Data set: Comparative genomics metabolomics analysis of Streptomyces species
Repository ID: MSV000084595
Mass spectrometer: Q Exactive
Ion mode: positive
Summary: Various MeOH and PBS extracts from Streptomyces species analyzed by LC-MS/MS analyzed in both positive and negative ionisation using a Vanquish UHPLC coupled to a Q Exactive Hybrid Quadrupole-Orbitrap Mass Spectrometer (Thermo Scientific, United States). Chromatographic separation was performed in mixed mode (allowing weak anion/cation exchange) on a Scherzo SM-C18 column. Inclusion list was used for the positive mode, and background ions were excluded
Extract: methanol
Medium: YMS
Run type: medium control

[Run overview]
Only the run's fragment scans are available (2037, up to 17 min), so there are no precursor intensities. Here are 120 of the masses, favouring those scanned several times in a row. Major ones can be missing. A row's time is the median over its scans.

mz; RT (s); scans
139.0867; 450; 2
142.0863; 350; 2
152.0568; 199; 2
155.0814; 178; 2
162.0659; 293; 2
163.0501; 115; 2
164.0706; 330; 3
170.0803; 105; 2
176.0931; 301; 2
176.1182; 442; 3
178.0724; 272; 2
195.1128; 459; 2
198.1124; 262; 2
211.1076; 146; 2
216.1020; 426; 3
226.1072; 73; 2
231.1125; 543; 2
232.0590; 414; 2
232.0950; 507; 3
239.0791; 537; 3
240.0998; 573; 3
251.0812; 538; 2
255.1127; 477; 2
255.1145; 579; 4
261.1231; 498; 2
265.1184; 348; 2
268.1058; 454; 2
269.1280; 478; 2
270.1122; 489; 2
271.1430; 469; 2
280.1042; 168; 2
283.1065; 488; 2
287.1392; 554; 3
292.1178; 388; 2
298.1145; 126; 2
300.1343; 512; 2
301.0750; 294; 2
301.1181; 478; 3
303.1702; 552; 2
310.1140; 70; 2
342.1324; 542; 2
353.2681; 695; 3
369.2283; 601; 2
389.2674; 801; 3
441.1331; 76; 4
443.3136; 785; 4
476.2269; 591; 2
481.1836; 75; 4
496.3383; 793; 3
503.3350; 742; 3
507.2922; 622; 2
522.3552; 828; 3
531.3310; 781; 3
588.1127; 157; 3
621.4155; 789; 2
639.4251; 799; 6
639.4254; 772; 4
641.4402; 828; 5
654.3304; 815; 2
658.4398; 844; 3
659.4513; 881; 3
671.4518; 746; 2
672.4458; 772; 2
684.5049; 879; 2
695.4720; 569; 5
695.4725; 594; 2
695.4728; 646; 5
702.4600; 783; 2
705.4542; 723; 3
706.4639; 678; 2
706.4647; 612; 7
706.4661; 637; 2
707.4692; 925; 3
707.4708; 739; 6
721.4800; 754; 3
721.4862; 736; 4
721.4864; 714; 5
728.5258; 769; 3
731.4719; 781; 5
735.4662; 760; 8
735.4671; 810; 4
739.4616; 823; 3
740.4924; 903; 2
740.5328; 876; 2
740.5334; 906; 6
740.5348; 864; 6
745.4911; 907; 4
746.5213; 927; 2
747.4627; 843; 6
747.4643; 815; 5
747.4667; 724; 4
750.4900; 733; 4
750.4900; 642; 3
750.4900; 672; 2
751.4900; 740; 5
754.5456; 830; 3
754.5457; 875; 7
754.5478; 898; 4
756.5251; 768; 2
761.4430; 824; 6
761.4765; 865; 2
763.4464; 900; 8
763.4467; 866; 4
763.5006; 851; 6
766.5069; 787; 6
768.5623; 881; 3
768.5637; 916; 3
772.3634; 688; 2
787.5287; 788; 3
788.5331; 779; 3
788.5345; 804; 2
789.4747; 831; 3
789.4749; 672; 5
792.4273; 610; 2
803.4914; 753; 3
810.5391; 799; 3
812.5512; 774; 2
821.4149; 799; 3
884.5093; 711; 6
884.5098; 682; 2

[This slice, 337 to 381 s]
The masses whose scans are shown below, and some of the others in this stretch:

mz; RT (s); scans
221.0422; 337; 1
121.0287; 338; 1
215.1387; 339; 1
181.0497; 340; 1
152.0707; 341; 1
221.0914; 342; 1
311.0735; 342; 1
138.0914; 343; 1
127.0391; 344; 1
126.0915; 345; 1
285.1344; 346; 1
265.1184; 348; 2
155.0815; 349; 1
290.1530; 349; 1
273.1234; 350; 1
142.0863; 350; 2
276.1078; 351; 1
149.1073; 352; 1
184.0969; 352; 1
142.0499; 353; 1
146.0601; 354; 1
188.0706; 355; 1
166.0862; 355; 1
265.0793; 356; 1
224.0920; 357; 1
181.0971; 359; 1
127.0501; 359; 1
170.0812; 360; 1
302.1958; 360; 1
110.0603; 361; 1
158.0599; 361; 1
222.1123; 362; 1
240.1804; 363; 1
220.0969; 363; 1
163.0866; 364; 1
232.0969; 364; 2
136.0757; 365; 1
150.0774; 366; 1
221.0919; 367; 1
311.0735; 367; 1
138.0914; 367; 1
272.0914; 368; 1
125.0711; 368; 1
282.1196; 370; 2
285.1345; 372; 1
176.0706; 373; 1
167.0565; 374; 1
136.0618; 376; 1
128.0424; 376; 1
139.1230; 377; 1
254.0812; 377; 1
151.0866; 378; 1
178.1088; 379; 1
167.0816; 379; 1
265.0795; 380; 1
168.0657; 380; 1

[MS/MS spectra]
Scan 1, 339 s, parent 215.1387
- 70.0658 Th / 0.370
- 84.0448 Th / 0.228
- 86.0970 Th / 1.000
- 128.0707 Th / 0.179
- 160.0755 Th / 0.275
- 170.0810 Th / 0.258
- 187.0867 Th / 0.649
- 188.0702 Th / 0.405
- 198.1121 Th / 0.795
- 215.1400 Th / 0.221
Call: Composition C10H19N2O3+; not identified further. Confidence 0.98.
Fragment ions:
215.1400: C10H19N2O3+ precursor
198.1121: C10H16NO3+ (NH3 lost)
170.0810: C8H12NO3+ (C2H7N lost)
128.0707: C6H10NO2+ (C4H9NO lost)
86.0970: C5H12N+
84.0448: C4H6NO+
70.0658: C4H8N+

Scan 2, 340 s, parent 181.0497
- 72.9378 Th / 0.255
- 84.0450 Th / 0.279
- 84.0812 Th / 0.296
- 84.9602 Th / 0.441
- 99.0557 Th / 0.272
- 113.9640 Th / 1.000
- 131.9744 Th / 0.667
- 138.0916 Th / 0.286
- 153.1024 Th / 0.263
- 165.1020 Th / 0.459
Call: By mass alone: 99.0557 C4H7N2O+.

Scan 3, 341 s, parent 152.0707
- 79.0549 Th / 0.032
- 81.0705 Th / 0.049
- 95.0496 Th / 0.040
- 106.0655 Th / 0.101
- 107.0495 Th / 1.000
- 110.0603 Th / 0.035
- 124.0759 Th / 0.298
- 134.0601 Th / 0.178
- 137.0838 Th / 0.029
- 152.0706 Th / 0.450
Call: Composition C8H10NO2+; not identified further. Confidence 1.00.
Fragment ions:
152.0706: C8H10NO2+ precursor
134.0601: C8H8NO+ (H2O lost)
124.0759: C7H10NO+ (CO lost)
107.0495: C7H7O+ (CH3NO lost)
106.0655: C7H8N+ (CH2O2 lost)
81.0705: C6H9+ (C2HNO2 lost)

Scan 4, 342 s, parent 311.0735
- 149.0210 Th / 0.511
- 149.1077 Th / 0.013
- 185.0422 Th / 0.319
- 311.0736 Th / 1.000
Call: Composition C12H16NaO8+; not identified further. Confidence 1.00.
Structure candidates for C12H16O8 [M+Na]+, most likely first:
Glucosylisomaltol, CC(=O)c1occc1OC1OC(CO)C(O)C(O)C1O (0.13)
Cc1occc(=O)c1OC1OC(CO)C(O)C(O)C1O (0.05)
4-(beta-d-glucopyranosyloxy)-6-methyl-2h-pyran-2-one, Cc1cc(OC2OC(CO)C(O)C(O)C2O)cc(=O)o1 (0.04)
none of these (0.78)
Fragment ions:
311.0736: C12H16NaO8+ precursor
185.0422: C6H10NaO5+
149.0210: C6H6NaO3+

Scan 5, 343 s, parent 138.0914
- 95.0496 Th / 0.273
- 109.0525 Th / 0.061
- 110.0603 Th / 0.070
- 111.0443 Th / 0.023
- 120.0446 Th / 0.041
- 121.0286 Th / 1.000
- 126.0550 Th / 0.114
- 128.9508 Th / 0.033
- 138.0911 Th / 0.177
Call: Composition C8H12NO+; not identified further.

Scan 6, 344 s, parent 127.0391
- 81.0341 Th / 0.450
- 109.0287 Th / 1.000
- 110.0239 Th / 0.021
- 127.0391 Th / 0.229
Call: Composition C6H7O3+; not identified further. Confidence 1.00.
Fragment ions:
127.0391: C6H7O3+ precursor
109.0287: C6H5O2+ (H2O lost)
81.0341: C5H5O+ (CH2O2 lost)

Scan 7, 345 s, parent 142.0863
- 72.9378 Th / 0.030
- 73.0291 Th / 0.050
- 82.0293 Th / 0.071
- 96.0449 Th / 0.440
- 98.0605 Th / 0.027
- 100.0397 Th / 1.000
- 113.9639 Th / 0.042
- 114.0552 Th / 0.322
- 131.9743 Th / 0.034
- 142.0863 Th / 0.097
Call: Composition C7H12NO2+; not identified further. Confidence 1.00.
Fragment ions:
142.0863: C7H12NO2+ precursor
114.0552: C5H8NO2+ (C2H4 lost)
100.0397: C4H6NO2+ (C3H6 lost)
96.0449: C5H6NO+ (C2H6O lost)
82.0293: C4H4NO+ (C3H8O lost)
73.0291: C3H5O2+ (C4H7N lost)

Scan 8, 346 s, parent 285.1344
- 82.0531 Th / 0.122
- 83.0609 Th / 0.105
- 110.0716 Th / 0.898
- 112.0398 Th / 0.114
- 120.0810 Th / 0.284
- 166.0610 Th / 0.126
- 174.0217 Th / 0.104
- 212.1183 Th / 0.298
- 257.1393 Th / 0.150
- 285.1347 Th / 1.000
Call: Ion C15H17N4O2+, likely [M+H]+ of C15H16N4O2; structure open. Confidence 0.83. Likely class: Carboxylic acids and derivatives.
Structure candidates, most likely first:
CYCLO(-HIS-PHE), O=C1NC(Cc2cnc[nH]2)C(=O)NC1Cc1ccccc1 as [M+H]+ (0.41)
Phe-his, NC(Cc1ccccc1)C(=O)NC(Cc1cnc[nH]1)C(=O)O as [M+H-H2O]+ (0.09)
none of these (0.50)
Fragment ions:
285.1347: C15H17N4O2+ precursor
257.1393: C14H17N4O+ (CO lost)
212.1183: C13H14N3+ (C2H3NO2 lost)
166.0610: C7H8N3O2+
120.0810: C8H10N+
112.0398: C5H6NO2+
110.0716: C5H8N3+
83.0609: C4H7N2+

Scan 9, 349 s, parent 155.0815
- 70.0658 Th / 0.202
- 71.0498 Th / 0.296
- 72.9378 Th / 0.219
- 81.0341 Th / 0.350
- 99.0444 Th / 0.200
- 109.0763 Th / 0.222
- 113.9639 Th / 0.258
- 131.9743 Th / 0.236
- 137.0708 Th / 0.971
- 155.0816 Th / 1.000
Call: Ion C7H11N2O2+, likely [M+H]+ of C7H10N2O2; structure open. Confidence 0.75.
Fragment ions:
155.0816: C7H11N2O2+ precursor
137.0708: C7H9N2O+ (H2O lost)
109.0763: C6H9N2+ (CH2O2 lost)
99.0444: C5H7O2+ (C2H4N2 lost)
81.0341: C5H5O+ (C2H6N2O lost)
71.0498: C4H7O+ (C3H4N2O lost)
70.0658: C4H8N+ (C3H3NO2 lost)

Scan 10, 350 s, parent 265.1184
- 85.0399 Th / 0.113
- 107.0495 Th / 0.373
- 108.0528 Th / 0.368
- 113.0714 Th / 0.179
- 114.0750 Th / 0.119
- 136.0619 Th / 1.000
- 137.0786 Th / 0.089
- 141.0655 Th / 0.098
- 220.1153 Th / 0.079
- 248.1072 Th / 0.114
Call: Ion formula probably C13H17N2O4+. A better scan would help confirm this.

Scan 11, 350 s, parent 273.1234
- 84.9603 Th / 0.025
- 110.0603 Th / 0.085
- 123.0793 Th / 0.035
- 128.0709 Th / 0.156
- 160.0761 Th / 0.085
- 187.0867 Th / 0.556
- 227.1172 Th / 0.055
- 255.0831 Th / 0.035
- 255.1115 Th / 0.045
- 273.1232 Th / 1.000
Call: Composition C15H17N2O3+; not identified further. Confidence 0.98.
Fragment ions:
273.1232: C15H17N2O3+ precursor
187.0867: C11H11N2O+ (C4H6O2 lost)
160.0761: C10H10NO+
128.0709: C6H10NO2+
110.0603: C6H8NO+

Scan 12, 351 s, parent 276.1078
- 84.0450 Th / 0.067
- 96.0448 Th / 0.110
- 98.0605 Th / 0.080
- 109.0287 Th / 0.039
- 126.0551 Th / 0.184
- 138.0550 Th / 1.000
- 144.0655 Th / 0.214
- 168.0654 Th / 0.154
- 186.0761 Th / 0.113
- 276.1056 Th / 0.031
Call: Composition C11H18NO7+; not identified further. Confidence 1.00.
Fragment ions:
276.1056: C11H18NO7+ precursor
186.0761: C8H12NO4+ (C3H6O3 lost)
168.0654: C8H10NO3+
144.0655: C6H10NO3+
138.0550: C7H8NO2+
126.0551: C6H8NO2+
98.0605: C5H8NO+
96.0448: C5H6NO+
84.0450: C4H6NO+

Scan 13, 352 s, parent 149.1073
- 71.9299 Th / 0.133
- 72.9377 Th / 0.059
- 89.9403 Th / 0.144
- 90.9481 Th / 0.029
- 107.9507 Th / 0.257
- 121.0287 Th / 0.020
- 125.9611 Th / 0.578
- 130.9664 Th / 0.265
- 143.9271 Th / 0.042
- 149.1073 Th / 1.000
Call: Ion formula probably C9H13N2+. A better scan would help confirm this.

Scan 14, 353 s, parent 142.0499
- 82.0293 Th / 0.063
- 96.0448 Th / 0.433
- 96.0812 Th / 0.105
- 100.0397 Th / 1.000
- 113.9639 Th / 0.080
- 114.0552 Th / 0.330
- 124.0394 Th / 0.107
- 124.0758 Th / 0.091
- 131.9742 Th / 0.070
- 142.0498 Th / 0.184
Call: Composition C6H8NO3+; not identified further. Confidence 0.99.
Fragment ions:
142.0498: C6H8NO3+ precursor
124.0394: C6H6NO2+ (H2O lost)
114.0552: C5H8NO2+ (CO lost)
100.0397: C4H6NO2+ (C2H2O lost)
96.0448: C5H6NO+ (CH2O2 lost)
82.0293: C4H4NO+ (C2H4O2 lost)

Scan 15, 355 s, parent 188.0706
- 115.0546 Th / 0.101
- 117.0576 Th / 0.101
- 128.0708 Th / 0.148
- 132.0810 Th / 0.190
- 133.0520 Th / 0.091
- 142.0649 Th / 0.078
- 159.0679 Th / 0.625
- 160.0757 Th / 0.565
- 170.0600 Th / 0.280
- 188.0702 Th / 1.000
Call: Composition C11H10NO2+; not identified further. Confidence 0.99.
Fragment ions:
188.0702: C11H10NO2+ precursor
170.0600: C11H8NO+ (H2O lost)
160.0757: C10H10NO+ (CO lost)
159.0679: C10H9NO+•
142.0649: C10H8N+ (CH2O2 lost)
133.0520: C8H7NO+•
132.0810: C9H10N+ (C2O2 lost)
117.0576: C8H7N+•
115.0546: C9H7+ (C2H3NO2 lost)

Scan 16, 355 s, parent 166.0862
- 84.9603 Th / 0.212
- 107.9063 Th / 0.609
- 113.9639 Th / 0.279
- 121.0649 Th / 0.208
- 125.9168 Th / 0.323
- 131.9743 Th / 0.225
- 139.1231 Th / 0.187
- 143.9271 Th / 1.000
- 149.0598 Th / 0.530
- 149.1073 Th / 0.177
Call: Ion formula probably C9H12NO2+. Some main peaks are unassigned, so the spectrum may be mixed.

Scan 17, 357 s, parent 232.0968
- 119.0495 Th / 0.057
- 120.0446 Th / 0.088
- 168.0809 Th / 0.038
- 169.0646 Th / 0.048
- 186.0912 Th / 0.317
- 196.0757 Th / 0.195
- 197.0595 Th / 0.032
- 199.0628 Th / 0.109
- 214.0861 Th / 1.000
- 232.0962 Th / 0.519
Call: Ion C13H14NO3+, likely [M+H]+ of C13H13NO3; structure open. Confidence 0.78.
Fragment ions:
232.0962: C13H14NO3+ precursor
214.0861: C13H12NO2+ (H2O lost)
199.0628: C12H9NO2+•
196.0757: C13H10NO+ (2 H2O lost)
186.0912: C12H12NO+ (CH2O2 lost)
169.0646: C12H9O+ (CH5NO2 lost)
120.0446: C7H6NO+
119.0495: C8H7O+

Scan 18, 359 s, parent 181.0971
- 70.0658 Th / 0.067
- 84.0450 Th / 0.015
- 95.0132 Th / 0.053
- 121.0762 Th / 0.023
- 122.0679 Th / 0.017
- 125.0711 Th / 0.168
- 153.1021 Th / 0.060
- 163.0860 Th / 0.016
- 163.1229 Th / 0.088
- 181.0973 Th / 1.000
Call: Composition C9H13N2O2+; not identified further. Confidence 0.98.
Fragment ions:
181.0973: C9H13N2O2+ precursor
163.0860: C9H11N2O+ (H2O lost)
153.1021: C8H13N2O+ (CO lost)
125.0711: C6H9N2O+ (C3H4O lost)
121.0762: C7H9N2+ (C2H4O2 lost)
95.0132: C5H3O2+ (C4H10N2 lost)
84.0450: C4H6NO+ (C5H7NO lost)
70.0658: C4H8N+

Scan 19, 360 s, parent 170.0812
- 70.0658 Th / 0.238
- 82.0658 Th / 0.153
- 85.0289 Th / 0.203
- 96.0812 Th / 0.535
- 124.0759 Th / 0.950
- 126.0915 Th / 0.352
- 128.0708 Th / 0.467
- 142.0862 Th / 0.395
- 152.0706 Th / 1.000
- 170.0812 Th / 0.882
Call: Composition C8H12NO3+; not identified further. Confidence 1.00.
Fragment ions:
170.0812: C8H12NO3+ precursor
152.0706: C8H10NO2+ (H2O lost)
142.0862: C7H12NO2+ (CO lost)
128.0708: C6H10NO2+ (C2H2O lost)
126.0915: C7H12NO+ (CO2 lost)
124.0759: C7H10NO+ (CH2O2 lost)
96.0812: C6H10N+ (C2H2O3 lost)
85.0289: C4H5O2+ (C4H7NO lost)
82.0658: C5H8N+ (C3H4O3 lost)
70.0658: C4H8N+

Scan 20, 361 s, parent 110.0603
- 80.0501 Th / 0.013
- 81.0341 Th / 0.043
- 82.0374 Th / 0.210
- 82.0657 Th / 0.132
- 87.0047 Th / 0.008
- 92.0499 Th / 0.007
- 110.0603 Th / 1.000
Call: Ion C6H8NO+, likely [M+H]+ of C6H7NO; structure open.

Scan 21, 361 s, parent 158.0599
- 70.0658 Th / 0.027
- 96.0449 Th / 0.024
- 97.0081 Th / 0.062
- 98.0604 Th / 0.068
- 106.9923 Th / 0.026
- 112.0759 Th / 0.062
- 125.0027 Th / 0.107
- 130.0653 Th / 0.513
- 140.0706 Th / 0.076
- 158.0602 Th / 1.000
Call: Composition C10H8NO+; not identified further. This ion alone may not settle the call. Confidence 0.98.
Fragment ions:
158.0602: C10H8NO+ precursor
130.0653: C9H8N+ (CO lost)

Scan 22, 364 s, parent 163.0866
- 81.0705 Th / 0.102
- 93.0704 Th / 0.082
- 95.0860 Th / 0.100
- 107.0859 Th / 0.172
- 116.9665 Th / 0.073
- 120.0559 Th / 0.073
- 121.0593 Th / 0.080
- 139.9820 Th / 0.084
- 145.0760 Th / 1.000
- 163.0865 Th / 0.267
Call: Ion C9H11N2O+, likely [M+H]+ of C9H10N2O; structure open. Confidence 0.79.
Fragment ions:
163.0865: C9H11N2O+ precursor
145.0760: C9H9N2+ (H2O lost)
107.0859: C8H11+ (CN2O lost)
95.0860: C7H11+ (C2N2O lost)
93.0704: C7H9+ (C2H2N2O lost)
81.0705: C6H9+ (C3H2N2O lost)

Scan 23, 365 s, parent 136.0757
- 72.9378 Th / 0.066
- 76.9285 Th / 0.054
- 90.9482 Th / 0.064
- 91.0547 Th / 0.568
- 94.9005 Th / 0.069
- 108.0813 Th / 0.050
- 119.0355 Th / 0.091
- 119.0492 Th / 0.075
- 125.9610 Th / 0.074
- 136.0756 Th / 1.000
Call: Composition C8H10NO+; not identified further. Possibly formed in the source. Confidence 1.00.
Fragment ions:
136.0756: C8H10NO+ precursor
119.0492: C8H7O+ (NH3 lost)
108.0813: C7H10N+ (CO lost)
91.0547: C7H7+ (CH3NO lost)

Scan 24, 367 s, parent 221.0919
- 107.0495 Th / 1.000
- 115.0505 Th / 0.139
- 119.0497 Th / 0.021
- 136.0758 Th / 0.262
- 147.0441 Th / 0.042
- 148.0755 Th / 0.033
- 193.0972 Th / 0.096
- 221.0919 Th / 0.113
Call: Likely O=C1CNC(=O)C(Cc2ccc(O)cc2)N1 or a close isomer (C11H12N2O3, [M+H]+). Confidence 0.72. Likely class: Carboxylic acids and derivatives.
Fragment ions:
221.0919: C11H13N2O3+ precursor
193.0972: C10H13N2O2+ (CO lost)
147.0441: C9H7O2+ (C2H6N2O lost)
136.0758: C8H10NO+ (C3H3NO2 lost)
115.0505: C4H7N2O2+
107.0495: C7H7O+

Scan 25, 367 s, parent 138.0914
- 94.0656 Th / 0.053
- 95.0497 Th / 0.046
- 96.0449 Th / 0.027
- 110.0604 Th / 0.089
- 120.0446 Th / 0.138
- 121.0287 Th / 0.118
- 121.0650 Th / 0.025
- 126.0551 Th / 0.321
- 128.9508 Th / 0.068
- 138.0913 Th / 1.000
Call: Ion C8H12NO+, likely [M+H]+ of C8H11NO; structure open.

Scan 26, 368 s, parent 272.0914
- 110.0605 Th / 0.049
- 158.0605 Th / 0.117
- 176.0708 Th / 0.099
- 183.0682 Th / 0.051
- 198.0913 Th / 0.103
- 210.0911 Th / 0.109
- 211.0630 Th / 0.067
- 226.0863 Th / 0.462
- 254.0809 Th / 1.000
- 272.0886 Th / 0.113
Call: Ion C15H14NO4+, likely [M+H]+ of C15H13NO4; structure open. Confidence 0.95.
Fragment ions:
254.0809: C15H12NO3+ (H2O lost)
226.0863: C14H12NO2+ (CH2O2 lost)
210.0911: C14H12NO+ (CH2O3 lost)
198.0913: C13H12NO+ (C2H2O3 lost)
176.0708: C10H10NO2+ (C5H4O2 lost)
158.0605: C10H8NO+
110.0605: C6H8NO+

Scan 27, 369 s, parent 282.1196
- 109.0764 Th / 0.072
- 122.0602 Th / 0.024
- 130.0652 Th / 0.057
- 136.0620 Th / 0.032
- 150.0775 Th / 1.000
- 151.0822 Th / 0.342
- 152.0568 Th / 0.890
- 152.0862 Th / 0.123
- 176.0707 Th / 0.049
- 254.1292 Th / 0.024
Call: Composition C11H16N5O4+; not identified further. Confidence 1.00.
Fragment ions:
152.0568: C5H6N5O+
150.0775: C6H8N5+
130.0652: C9H8N+
109.0764: C6H9N2+

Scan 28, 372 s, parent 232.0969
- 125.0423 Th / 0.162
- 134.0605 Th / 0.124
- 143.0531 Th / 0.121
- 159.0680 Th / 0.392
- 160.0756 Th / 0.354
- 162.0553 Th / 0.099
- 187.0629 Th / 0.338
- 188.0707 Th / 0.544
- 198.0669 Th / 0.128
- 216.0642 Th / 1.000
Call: Ion formula probably C13H14NO3+. This spectrum alone may not be enough to confirm it. Confidence 0.72.
Fragment ions:
198.0669: C13H10O2+•
188.0707: C11H10NO2+ (C2H4O lost)
187.0629: C11H9NO2+•
162.0553: C9H8NO2+ (C4H6O lost)
160.0756: C10H10NO+ (C3H4O2 lost)
159.0680: C10H9NO+•
134.0605: C8H8NO+ (C5H6O2 lost)

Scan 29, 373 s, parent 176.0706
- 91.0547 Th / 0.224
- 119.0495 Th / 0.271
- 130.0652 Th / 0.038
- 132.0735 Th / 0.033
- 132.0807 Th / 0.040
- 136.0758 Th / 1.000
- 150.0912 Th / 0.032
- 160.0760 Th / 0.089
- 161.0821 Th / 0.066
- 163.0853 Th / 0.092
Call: Composition C10H10NO2+; not identified further. Confidence 0.98.
Fragment ions:
119.0495: C8H7O+ (C2H3NO lost)
91.0547: C7H7+ (C3H3NO2 lost)

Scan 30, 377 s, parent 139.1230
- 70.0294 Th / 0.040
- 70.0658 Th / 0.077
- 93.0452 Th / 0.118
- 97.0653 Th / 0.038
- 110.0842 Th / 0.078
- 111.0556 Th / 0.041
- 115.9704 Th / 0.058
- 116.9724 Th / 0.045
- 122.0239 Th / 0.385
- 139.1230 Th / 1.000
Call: Ion formula probably C8H15N2+.

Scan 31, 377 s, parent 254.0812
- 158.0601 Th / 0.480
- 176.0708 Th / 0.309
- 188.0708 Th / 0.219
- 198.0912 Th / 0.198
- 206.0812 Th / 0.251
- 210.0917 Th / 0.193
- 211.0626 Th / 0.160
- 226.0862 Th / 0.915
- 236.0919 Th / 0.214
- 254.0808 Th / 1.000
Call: Composition C15H12NO3+; not identified further. Confidence 0.99.
Fragment ions:
254.0808: C15H12NO3+ precursor
226.0862: C14H12NO2+ (CO lost)
211.0626: C13H9NO2+•
210.0917: C14H12NO+ (CO2 lost)
198.0912: C13H12NO+ (C2O2 lost)
188.0708: C11H10NO2+ (C4H2O lost)
158.0601: C10H8NO+ (C5H4O2 lost)

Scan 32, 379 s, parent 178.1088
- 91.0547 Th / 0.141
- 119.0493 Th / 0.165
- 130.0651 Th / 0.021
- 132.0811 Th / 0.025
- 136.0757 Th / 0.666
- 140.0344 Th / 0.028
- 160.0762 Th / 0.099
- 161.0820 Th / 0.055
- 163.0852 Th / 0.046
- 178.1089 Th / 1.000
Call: Ion formula probably C8H12N5+.

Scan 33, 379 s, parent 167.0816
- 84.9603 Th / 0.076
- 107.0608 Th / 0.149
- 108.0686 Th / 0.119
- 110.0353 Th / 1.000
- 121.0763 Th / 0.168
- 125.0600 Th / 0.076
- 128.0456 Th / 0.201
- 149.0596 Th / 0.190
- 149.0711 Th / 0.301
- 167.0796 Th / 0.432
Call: Ion C8H11N2O2+, likely [M+H]+ of C8H10N2O2; structure open.

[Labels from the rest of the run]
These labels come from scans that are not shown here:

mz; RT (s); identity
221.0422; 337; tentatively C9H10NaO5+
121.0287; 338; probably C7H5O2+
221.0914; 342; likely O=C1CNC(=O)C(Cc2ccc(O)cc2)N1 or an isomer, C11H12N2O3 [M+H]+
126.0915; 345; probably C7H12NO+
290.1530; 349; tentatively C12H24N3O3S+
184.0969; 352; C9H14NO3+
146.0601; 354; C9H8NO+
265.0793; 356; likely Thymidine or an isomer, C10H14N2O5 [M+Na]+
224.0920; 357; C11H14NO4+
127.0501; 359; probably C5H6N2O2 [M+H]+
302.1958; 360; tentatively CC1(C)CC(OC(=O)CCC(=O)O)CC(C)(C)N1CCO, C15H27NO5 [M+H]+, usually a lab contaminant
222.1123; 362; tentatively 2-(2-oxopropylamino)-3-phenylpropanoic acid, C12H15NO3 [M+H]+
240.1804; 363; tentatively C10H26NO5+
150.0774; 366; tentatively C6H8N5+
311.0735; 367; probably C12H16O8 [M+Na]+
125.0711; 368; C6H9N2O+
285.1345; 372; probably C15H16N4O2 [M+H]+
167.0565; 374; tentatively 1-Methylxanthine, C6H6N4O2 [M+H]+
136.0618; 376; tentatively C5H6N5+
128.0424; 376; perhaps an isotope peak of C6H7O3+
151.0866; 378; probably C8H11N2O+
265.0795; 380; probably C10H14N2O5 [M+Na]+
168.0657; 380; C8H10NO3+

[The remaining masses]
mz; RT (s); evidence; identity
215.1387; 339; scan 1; C10H19N2O3+
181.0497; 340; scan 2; no label
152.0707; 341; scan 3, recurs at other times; C8H10NO2+ (perhaps background, or a peak's tail)
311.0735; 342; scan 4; C12H16NaO8+
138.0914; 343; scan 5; probably C8H12NO+
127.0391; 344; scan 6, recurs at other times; C6H7O3+ (perhaps background, or a peak's tail)
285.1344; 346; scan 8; probably C15H16N4O2 [M+H]+
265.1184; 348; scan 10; tentatively C13H17N2O4+
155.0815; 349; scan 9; probably C7H10N2O2 [M+H]+
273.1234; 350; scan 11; C15H17N2O3+
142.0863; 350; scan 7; C7H12NO2+
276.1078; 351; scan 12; C11H18NO7+
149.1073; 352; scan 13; tentatively C9H13N2+
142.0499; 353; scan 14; C6H8NO3+
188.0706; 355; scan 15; C11H10NO2+
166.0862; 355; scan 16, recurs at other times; tentatively C9H12NO2+ (the spectrum may be mixed) (perhaps background, or a peak's tail)
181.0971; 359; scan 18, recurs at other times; C9H13N2O2+ (perhaps background, or a peak's tail)
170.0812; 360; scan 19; C8H12NO3+
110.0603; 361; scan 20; probably C6H7NO [M+H]+
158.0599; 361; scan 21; probably C10H8NO+
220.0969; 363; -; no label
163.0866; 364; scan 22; probably C9H10N2O [M+H]+
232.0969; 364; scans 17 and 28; probably C13H13NO3 [M+H]+
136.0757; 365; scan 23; C8H10NO+
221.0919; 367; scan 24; likely O=C1CNC(=O)C(Cc2ccc(O)cc2)N1 or an isomer, C11H12N2O3 [M+H]+
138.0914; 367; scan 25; probably C8H11NO [M+H]+
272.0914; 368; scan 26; probably C15H13NO4 [M+H]+
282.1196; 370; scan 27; C11H16N5O4+
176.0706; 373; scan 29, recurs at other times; C10H10NO2+ (perhaps background, or a peak's tail)
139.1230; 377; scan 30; tentatively C8H15N2+
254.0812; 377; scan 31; C15H12NO3+
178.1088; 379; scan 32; tentatively C8H12N5+
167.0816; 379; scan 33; probably C8H10N2O2 [M+H]+